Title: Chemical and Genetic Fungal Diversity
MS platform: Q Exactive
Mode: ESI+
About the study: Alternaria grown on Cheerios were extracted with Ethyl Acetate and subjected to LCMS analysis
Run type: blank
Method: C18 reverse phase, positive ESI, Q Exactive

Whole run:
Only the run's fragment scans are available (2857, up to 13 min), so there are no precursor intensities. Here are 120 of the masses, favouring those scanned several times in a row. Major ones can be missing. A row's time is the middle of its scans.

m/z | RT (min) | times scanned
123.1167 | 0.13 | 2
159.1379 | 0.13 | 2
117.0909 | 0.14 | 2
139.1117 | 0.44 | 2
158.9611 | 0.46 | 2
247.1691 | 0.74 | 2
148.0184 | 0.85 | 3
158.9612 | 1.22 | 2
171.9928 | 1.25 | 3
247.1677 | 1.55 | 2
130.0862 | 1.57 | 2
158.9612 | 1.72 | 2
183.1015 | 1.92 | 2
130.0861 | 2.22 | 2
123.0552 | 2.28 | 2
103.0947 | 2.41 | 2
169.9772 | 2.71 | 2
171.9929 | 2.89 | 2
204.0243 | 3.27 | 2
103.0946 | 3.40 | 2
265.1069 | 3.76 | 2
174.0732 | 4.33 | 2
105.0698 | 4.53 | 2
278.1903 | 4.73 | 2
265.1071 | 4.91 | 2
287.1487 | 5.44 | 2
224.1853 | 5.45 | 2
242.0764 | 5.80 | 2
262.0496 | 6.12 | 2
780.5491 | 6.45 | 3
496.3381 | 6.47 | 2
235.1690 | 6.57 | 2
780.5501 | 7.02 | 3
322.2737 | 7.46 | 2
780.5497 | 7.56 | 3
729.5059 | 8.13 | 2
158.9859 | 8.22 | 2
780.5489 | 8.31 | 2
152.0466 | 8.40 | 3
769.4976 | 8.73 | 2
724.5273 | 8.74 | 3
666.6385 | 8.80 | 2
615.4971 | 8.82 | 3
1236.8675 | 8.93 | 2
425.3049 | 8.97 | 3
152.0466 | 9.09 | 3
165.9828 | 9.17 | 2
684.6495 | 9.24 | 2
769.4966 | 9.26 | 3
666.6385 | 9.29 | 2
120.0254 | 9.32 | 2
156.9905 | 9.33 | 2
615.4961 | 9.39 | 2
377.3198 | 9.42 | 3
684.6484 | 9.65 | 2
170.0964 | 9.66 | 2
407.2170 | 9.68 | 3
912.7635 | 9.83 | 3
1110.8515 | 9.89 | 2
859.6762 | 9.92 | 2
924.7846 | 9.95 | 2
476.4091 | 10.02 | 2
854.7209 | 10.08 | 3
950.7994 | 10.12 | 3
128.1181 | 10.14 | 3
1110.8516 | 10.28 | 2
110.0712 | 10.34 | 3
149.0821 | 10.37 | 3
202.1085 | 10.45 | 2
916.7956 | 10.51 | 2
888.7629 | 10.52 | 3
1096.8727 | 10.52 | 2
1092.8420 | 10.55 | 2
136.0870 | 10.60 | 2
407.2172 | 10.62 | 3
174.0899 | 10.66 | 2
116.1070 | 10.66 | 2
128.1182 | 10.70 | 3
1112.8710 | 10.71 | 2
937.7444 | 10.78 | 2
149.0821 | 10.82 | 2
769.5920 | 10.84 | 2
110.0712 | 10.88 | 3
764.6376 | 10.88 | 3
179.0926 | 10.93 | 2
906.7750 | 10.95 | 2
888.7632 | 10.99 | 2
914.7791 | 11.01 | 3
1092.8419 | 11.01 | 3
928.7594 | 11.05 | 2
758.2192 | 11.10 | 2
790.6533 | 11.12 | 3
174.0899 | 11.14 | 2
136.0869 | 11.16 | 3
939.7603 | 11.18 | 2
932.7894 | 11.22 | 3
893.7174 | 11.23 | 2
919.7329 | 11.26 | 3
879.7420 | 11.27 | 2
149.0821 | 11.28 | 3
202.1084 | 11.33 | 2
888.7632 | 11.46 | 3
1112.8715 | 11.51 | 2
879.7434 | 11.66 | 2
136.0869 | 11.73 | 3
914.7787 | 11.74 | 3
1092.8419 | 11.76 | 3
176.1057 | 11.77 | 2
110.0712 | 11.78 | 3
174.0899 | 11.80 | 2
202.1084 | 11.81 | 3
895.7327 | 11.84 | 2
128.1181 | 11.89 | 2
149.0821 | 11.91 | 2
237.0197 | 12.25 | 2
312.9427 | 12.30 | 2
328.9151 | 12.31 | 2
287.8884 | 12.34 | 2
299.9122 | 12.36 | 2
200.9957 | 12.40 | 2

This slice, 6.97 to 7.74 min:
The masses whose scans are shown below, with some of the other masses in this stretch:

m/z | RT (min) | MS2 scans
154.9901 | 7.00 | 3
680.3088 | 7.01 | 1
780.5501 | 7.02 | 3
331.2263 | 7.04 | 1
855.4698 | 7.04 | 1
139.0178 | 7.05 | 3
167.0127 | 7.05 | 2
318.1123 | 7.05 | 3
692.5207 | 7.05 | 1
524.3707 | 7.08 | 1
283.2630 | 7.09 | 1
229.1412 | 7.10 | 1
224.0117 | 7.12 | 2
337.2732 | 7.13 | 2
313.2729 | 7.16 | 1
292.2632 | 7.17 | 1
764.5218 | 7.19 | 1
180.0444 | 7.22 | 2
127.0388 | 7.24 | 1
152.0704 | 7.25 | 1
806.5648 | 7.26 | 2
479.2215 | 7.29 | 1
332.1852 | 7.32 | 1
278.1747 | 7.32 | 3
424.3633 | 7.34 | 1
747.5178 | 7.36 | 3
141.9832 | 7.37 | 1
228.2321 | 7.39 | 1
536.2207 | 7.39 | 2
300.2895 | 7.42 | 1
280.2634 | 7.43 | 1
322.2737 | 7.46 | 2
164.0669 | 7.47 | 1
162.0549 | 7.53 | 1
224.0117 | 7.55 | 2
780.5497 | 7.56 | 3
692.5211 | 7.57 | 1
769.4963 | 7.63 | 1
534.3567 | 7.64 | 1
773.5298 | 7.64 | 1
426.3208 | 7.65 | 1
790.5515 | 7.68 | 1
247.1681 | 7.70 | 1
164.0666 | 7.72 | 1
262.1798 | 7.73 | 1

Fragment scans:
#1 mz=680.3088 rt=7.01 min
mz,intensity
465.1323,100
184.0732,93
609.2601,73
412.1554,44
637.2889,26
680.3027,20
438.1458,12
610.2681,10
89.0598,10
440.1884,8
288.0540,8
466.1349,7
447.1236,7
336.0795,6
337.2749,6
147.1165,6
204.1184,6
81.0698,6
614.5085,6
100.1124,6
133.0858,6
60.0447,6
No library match. No confident formula. Small ions: 147.1165 C11H15+, 133.0858 C6H13O3+, 100.1124 C6H14N+, 89.0598 C4H9O2+, 81.0698 C6H9+, 60.0447 C2H6NO+.

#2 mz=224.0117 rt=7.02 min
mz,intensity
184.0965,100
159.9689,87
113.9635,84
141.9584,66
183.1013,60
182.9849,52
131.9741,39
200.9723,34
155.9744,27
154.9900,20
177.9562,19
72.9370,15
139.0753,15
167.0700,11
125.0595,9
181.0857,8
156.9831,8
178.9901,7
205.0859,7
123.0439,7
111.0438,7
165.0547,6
Likely iron adduct ion: FeC7H10N3O2+. Confidence 0.90.

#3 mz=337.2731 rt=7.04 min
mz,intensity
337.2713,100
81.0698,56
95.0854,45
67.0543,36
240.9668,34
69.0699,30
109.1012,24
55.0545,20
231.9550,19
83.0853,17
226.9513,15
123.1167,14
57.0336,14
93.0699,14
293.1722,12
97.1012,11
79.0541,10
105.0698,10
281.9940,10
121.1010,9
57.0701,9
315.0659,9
Tentatively the lipid MG 18:2 (C21H38O4, [M+H-H2O]+). Confidence 0.63.
Fragment ions: m/z 55.0545 C4H7+ | m/z 57.0336 C3H5O+ | m/z 57.0701 C4H9+ | m/z 67.0543 C5H7+ | m/z 69.0699 C5H9+ | m/z 79.0541 C6H7+ | m/z 81.0698 C6H9+ | m/z 83.0853 C6H11+ | m/z 93.0699 C7H9+ | m/z 95.0854 C7H11+ | m/z 97.1012 C7H13+ | m/z 105.0698 C8H9+ | m/z 109.1012 C8H13+ | m/z 121.1010 C9H13+ | m/z 123.1167 C9H15+ | m/z 337.2713 C21H37O3+ precursor

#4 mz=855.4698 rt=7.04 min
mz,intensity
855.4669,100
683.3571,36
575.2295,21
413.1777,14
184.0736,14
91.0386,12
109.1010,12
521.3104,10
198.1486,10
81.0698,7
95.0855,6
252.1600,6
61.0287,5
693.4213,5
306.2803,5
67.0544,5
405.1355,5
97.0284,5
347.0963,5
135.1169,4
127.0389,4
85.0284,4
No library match. No confident formula. Small ions: 135.1169 C10H15+, 127.0389 C6H7O3+, 109.1010 C8H13+, 97.0284 C5H5O2+, 95.0855 C7H11+, 91.0386 C3H7O3+, 85.0284 C4H5O2+, 81.0698 C6H9+, 67.0544 C5H7+, 61.0287 C2H5O2+.

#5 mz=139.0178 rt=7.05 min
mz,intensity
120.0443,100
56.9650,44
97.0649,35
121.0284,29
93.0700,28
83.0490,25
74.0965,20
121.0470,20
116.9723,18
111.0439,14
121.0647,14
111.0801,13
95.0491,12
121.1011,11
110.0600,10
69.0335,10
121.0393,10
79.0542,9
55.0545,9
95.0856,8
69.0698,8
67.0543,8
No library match. No confident formula. Small ions: 55.0545 C4H7+.

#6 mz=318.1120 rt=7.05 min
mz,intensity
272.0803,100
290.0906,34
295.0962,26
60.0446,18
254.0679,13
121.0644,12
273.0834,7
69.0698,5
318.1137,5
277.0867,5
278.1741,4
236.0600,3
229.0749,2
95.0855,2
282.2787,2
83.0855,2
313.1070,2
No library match. No confident formula. Small ions: 121.0644 C8H9O+, 69.0698 C5H9+, 60.0446 C2H6NO+.

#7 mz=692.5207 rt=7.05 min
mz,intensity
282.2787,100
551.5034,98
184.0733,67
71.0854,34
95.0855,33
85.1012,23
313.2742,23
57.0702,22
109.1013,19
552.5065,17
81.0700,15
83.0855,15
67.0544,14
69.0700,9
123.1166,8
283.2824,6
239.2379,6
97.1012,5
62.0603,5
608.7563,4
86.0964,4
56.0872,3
The ion is C37H75NO8P+. Confidence 1.00.
Fragment ions: m/z 57.0702 C4H9+ | m/z 62.0603 C2H8NO+ | m/z 67.0544 C5H7+ | m/z 69.0700 C5H9+ | m/z 71.0854 C5H11+ | m/z 81.0700 C6H9+ | m/z 83.0855 C6H11+ | m/z 85.1012 C6H13+ | m/z 95.0855 C7H11+ | m/z 97.1012 C7H13+ | m/z 109.1013 C8H13+ | m/z 123.1166 C9H15+ | m/z 184.0733 C5H15NO4P+ | m/z 282.2787 C18H36NO+ | m/z 313.2742 C19H37O3+ | m/z 551.5034 C35H67O4+

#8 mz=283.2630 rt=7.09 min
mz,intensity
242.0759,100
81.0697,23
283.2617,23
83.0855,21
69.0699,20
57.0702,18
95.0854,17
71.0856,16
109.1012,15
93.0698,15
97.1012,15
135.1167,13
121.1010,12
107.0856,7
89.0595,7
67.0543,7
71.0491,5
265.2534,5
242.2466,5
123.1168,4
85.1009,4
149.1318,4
The ion is C18H35O2+. Confidence 1.00. Likely class: Fatty Acyls.
Fragment ions: m/z 57.0702 C4H9+ | m/z 67.0543 C5H7+ | m/z 69.0699 C5H9+ | m/z 71.0491 C4H7O+ | m/z 71.0856 C5H11+ | m/z 81.0697 C6H9+ | m/z 83.0855 C6H11+ | m/z 85.1009 C6H13+ | m/z 93.0698 C7H9+ | m/z 95.0854 C7H11+ | m/z 97.1012 C7H13+ | m/z 107.0856 C8H11+ | m/z 109.1012 C8H13+ | m/z 121.1010 C9H13+ | m/z 123.1168 C9H15+ | m/z 135.1167 C10H15+ | m/z 149.1318 C11H17+ | m/z 265.2534 C18H33O+ | m/z 283.2617 C18H35O2+ precursor

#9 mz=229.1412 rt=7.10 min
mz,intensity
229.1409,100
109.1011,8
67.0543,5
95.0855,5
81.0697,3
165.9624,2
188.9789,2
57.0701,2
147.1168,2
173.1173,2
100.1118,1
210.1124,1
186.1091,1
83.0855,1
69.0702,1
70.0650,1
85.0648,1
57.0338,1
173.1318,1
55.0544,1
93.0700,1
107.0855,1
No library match. No confident formula. Small ions: 173.1173 C9H17O3+, 100.1118 C6H14N+, 70.0650 C4H8N+, 57.0701 C4H9+.

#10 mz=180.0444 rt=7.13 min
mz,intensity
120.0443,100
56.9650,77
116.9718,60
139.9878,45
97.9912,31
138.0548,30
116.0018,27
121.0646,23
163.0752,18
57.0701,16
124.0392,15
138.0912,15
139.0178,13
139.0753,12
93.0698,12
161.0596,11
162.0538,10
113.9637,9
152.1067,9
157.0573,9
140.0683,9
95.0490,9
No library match. No confident formula. Small ions: 57.0701 C4H9+.

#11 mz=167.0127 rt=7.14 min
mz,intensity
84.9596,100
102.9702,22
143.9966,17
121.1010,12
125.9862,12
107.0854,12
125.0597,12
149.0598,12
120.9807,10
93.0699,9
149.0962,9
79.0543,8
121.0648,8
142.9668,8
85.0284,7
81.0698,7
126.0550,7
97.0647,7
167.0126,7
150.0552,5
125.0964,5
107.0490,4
Ion formula probably C11H3O2+. Possibly formed in the source. Some main peaks are unassigned, so the spectrum may be mixed.

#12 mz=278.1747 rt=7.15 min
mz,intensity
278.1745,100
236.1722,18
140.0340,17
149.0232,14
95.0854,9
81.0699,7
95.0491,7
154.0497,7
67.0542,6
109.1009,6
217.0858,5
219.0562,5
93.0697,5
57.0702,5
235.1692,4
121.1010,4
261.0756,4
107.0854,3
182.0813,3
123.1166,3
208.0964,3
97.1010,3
Likely formula C16H23NO3 ([M+H]+, ion C16H24NO3+). Confidence 0.95.
Fragment ions: m/z 57.0702 C4H9+ | m/z 67.0542 C5H7+ | m/z 81.0699 C6H9+ | m/z 93.0697 C7H9+ | m/z 95.0491 C6H7O+ | m/z 95.0854 C7H11+ | m/z 97.1010 C7H13+ | m/z 107.0854 C8H11+ | m/z 109.1009 C8H13+ | m/z 121.1010 C9H13+ | m/z 123.1166 C9H15+ | m/z 140.0340 C6H6NO3+ | m/z 149.0232 C8H5O3+ | m/z 154.0497 C7H8NO3+ | m/z 182.0813 C9H12NO3+ | m/z 208.0964 C11H14NO3+ | m/z 235.1692 C15H23O2+ | m/z 278.1745 C16H24NO3+ precursor
Chance of each structure for C16H23NO3 [M+H]+: Cordypyridone B, C=CC1(C)CC(C)CC(C)C1c1c(O)ccn(O)c1=O 11% | C=CCC1CC(C)CC(C)C1c1c(O)ccn(O)c1=O 4% | CC1CC(C)C2c3c(ccn(O)c3=O)OC(C)C2(C)C1 3% | none of these 82%

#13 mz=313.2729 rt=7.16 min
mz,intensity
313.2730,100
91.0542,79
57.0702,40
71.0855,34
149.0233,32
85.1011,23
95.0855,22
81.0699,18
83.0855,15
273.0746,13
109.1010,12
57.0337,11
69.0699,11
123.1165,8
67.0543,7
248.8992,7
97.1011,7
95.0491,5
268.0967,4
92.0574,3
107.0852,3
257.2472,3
Tentatively the lipid MG 16:0 (C19H38O4, [M+H-H2O]+). Confidence 0.57.
Fragment ions: m/z 57.0337 C3H5O+ | m/z 57.0702 C4H9+ | m/z 67.0543 C5H7+ | m/z 69.0699 C5H9+ | m/z 71.0855 C5H11+ | m/z 81.0699 C6H9+ | m/z 83.0855 C6H11+ | m/z 85.1011 C6H13+ | m/z 91.0542 C7H7+ | m/z 95.0491 C6H7O+ | m/z 95.0855 C7H11+ | m/z 97.1011 C7H13+ | m/z 107.0852 C8H11+ | m/z 109.1010 C8H13+ | m/z 123.1165 C9H15+ | m/z 313.2730 C19H37O3+ precursor

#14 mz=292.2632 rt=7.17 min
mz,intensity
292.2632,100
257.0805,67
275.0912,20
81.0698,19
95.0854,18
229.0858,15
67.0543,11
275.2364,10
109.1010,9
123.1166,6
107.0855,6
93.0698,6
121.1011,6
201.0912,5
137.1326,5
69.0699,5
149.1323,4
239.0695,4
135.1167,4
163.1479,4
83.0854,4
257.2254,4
Ion formula probably C19H34NO+.

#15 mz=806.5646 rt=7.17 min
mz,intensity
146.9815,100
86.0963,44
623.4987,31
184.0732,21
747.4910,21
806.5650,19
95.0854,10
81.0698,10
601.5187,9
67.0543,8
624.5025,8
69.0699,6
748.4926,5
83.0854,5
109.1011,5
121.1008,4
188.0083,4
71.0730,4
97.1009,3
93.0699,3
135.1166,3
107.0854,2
Likely formula C44H82NO8P ([M+Na]+, ion C44H82NNaO8P+). Confidence 0.84. Likely class: Glycerophospholipids.
Fragment ions: m/z 67.0543 C5H7+ | m/z 69.0699 C5H9+ | m/z 81.0698 C6H9+ | m/z 83.0854 C6H11+ | m/z 86.0963 C5H12N+ | m/z 95.0854 C7H11+ | m/z 109.1011 C8H13+ | m/z 146.9815 C2H5NaO4P+ | m/z 601.5187 C39H69O4+ | m/z 747.4910 C41H73NaO8P+ | m/z 806.5650 C44H82NNaO8P+ precursor

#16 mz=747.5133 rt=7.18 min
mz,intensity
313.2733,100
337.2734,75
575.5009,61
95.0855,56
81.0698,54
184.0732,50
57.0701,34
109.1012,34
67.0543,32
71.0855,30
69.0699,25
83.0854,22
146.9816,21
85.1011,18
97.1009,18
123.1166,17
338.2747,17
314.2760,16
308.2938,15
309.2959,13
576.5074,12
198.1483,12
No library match. Tentative formulas, best first: C42H71N2O9+ 0.16. Small ions: 123.1166 C9H15+, 109.1012 C8H13+, 97.1009 C7H13+, 95.0855 C7H11+, 85.1011 C6H13+, 83.0854 C6H11+, 81.0698 C6H9+, 71.0855 C5H11+, 69.0699 C5H9+, 67.0543 C5H7+, 57.0701 C4H9+.

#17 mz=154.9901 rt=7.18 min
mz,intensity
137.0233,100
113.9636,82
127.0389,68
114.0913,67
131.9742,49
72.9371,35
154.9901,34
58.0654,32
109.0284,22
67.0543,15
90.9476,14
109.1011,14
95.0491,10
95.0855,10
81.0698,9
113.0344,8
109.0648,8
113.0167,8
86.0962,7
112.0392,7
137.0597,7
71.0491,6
Likely iron adduct ion: FeC4H7N2O+. A better scan would help confirm this. Confidence 0.91.

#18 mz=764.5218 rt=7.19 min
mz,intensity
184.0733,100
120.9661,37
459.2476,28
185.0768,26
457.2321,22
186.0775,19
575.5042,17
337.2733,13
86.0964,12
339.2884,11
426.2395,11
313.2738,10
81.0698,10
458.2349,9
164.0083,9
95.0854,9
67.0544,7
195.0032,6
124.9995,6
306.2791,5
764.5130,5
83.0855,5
Ion formula probably C41H76NNaO8P+. Another ion of the same compound would help confirm this. Confidence 0.61.
Fragment ions: m/z 67.0544 C5H7+ | m/z 81.0698 C6H9+ | m/z 83.0855 C6H11+ | m/z 86.0964 C5H12N+ | m/z 95.0854 C7H11+ | m/z 164.0083 C2H8NNaO4P+ | m/z 195.0032 C3H9NaO6P+ | m/z 306.2791 C20H36NO+ | m/z 313.2738 C19H37O3+ | m/z 337.2733 C21H37O3+ | m/z 339.2884 C21H39O3+ | m/z 426.2395 C22H37NO5P+ | m/z 457.2321 C21H39NaO7P+ | m/z 459.2476 C21H41NaO7P+ | m/z 575.5042 C37H67O4+ | m/z 764.5130 C41H76NNaO8P+ precursor

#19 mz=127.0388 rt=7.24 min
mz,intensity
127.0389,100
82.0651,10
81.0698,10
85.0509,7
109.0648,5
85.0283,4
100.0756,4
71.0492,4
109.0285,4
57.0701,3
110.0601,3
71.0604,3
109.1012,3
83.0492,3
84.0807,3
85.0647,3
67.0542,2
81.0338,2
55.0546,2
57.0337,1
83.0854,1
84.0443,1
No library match. No confident formula. Losses from the precursor: H2O to 109.0285, C2H2O to 85.0283, CO2 to 83.0492, CH2O2 to 81.0338. Small ions: 109.0285 C6H5O2+, 85.0283 C4H5O2+, 83.0492 C5H7O+, 81.0338 C5H5O+, 71.0492 C4H7O+, 67.0542 C5H7+, 57.0337 C3H5O+, 55.0546 C4H7+.

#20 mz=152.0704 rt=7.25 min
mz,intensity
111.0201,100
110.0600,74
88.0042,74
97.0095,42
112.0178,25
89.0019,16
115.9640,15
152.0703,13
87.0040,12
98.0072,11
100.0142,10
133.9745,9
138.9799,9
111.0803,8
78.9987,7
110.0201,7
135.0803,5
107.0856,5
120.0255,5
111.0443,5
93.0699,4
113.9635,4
Ion formula probably C8H10NO2+. Some main peaks are unassigned, so the spectrum may be mixed.

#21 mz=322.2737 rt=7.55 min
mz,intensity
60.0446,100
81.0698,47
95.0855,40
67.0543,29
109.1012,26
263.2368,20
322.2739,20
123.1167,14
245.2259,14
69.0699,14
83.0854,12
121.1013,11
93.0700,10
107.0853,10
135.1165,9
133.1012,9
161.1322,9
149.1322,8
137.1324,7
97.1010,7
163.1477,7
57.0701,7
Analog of FA 18:2 amide of alanine; mass difference -30.0106, -CH2O. Formula C20H35NO2, [M+H]+. Treat the relationship as a lead only.
Fragment ions: m/z 60.0446 C2H6NO+ | m/z 67.0543 C5H7+ | m/z 69.0699 C5H9+ | m/z 81.0698 C6H9+ | m/z 83.0854 C6H11+ | m/z 93.0700 C7H9+ | m/z 95.0855 C7H11+ | m/z 97.1010 C7H13+ | m/z 107.0853 C8H11+ | m/z 109.1012 C8H13+ | m/z 121.1013 C9H13+ | m/z 123.1167 C9H15+ | m/z 133.1012 C10H13+ | m/z 135.1165 C10H15+ | m/z 137.1324 C10H17+ | m/z 149.1322 C11H17+ | m/z 161.1322 C12H17+ | m/z 163.1477 C12H19+ | m/z 245.2259 C18H29+ | m/z 263.2368 C18H31O+ | m/z 322.2739 C20H36NO2+ precursor

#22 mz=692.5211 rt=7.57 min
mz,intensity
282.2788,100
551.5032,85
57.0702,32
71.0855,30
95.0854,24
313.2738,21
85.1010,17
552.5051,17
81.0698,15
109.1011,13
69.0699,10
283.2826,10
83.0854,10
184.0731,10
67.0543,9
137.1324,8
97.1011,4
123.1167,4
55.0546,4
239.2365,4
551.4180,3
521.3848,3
The ion is C37H75NO8P+. Confidence 1.00. Likely class: Glycerophospholipids.
Fragment ions: m/z 57.0702 C4H9+ | m/z 67.0543 C5H7+ | m/z 69.0699 C5H9+ | m/z 71.0855 C5H11+ | m/z 81.0698 C6H9+ | m/z 83.0854 C6H11+ | m/z 85.1010 C6H13+ | m/z 95.0854 C7H11+ | m/z 97.1011 C7H13+ | m/z 109.1011 C8H13+ | m/z 137.1324 C10H17+ | m/z 184.0731 C5H15NO4P+ | m/z 282.2788 C18H36NO+ | m/z 313.2738 C19H37O3+ | m/z 551.5032 C35H67O4+

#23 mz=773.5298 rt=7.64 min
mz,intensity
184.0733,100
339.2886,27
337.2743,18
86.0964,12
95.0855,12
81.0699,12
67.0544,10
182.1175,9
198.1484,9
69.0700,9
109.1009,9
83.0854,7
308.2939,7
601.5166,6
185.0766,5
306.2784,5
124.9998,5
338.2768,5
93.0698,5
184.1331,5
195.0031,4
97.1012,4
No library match. No confident formula. Small ions: 109.1009 C8H13+, 95.0855 C7H11+, 86.0964 C5H12N+, 83.0854 C6H11+, 81.0699 C6H9+, 69.0700 C5H9+, 67.0544 C5H7+.

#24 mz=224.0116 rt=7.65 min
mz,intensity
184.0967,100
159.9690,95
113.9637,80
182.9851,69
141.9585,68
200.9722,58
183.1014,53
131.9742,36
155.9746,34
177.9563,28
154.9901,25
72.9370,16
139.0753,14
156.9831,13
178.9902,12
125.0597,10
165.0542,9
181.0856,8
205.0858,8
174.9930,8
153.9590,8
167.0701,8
Likely iron adduct ion: FeC7H10N3O2+. Confidence 0.90.

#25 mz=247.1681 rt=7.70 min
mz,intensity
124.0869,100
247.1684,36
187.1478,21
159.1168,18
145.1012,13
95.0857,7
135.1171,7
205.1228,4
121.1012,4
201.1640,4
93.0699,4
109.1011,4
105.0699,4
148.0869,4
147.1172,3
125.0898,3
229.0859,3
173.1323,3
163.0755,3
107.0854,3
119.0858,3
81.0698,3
Ion formula probably C16H23O2+.

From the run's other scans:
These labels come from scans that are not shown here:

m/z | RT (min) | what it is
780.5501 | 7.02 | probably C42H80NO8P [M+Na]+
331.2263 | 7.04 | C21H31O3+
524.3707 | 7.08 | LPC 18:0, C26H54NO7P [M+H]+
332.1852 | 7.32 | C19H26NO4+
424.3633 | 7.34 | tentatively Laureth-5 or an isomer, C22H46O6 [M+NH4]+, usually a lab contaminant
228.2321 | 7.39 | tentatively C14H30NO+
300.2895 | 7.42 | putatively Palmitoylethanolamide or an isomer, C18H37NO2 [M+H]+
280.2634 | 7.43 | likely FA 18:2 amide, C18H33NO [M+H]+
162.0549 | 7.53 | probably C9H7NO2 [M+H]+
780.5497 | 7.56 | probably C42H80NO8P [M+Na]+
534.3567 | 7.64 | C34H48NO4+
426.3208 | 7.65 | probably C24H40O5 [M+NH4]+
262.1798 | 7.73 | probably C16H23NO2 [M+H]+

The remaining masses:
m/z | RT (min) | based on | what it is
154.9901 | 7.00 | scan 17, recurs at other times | probably an iron adduct ion (perhaps background, or a peak's tail)
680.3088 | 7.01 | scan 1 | unlabelled
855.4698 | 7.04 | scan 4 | unlabelled
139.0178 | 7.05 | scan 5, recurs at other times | unlabelled (perhaps background, or a peak's tail)
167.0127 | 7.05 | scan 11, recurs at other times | tentatively C11H3O2+ (the spectrum may be mixed) (perhaps background, or a peak's tail)
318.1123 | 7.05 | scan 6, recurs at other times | unlabelled (perhaps background, or a peak's tail)
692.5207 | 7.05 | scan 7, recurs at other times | C37H75NO8P+ (perhaps background, or a peak's tail)
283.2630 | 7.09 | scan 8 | C18H35O2+
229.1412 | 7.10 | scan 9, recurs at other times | unlabelled (perhaps background, or a peak's tail)
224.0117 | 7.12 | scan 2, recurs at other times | probably an iron adduct ion (perhaps background, or a peak's tail)
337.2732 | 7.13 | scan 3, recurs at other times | tentatively MG 18:2, C21H38O4 [M+H-H2O]+ (perhaps background, or a peak's tail)
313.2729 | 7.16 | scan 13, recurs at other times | tentatively MG 16:0, C19H38O4 [M+H-H2O]+ (perhaps background, or a peak's tail)
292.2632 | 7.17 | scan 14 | tentatively C19H34NO+
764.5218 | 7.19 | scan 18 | tentatively C41H76NNaO8P+
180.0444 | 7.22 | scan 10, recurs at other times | unlabelled (perhaps background, or a peak's tail)
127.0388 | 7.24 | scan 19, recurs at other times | unlabelled (perhaps background, or a peak's tail)
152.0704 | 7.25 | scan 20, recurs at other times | tentatively C8H10NO2+ (the spectrum may be mixed) (perhaps background, or a peak's tail)
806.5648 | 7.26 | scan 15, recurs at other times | probably C44H82NO8P [M+Na]+ (perhaps background, or a peak's tail)
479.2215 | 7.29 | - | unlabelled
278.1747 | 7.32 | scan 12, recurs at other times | probably C16H23NO3 [M+H]+ (perhaps background, or a peak's tail)
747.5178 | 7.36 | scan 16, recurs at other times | unlabelled (perhaps background, or a peak's tail)
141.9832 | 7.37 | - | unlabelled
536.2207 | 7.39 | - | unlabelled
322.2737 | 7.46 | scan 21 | probably C20H35NO2 [M+H]+
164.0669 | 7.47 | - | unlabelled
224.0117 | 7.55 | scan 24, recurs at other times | probably an iron adduct ion (perhaps background, or a peak's tail)
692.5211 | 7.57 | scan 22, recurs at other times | C37H75NO8P+ (perhaps background, or a peak's tail)
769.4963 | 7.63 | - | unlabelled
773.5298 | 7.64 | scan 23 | unlabelled
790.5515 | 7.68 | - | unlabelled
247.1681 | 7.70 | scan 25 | tentatively C16H23O2+
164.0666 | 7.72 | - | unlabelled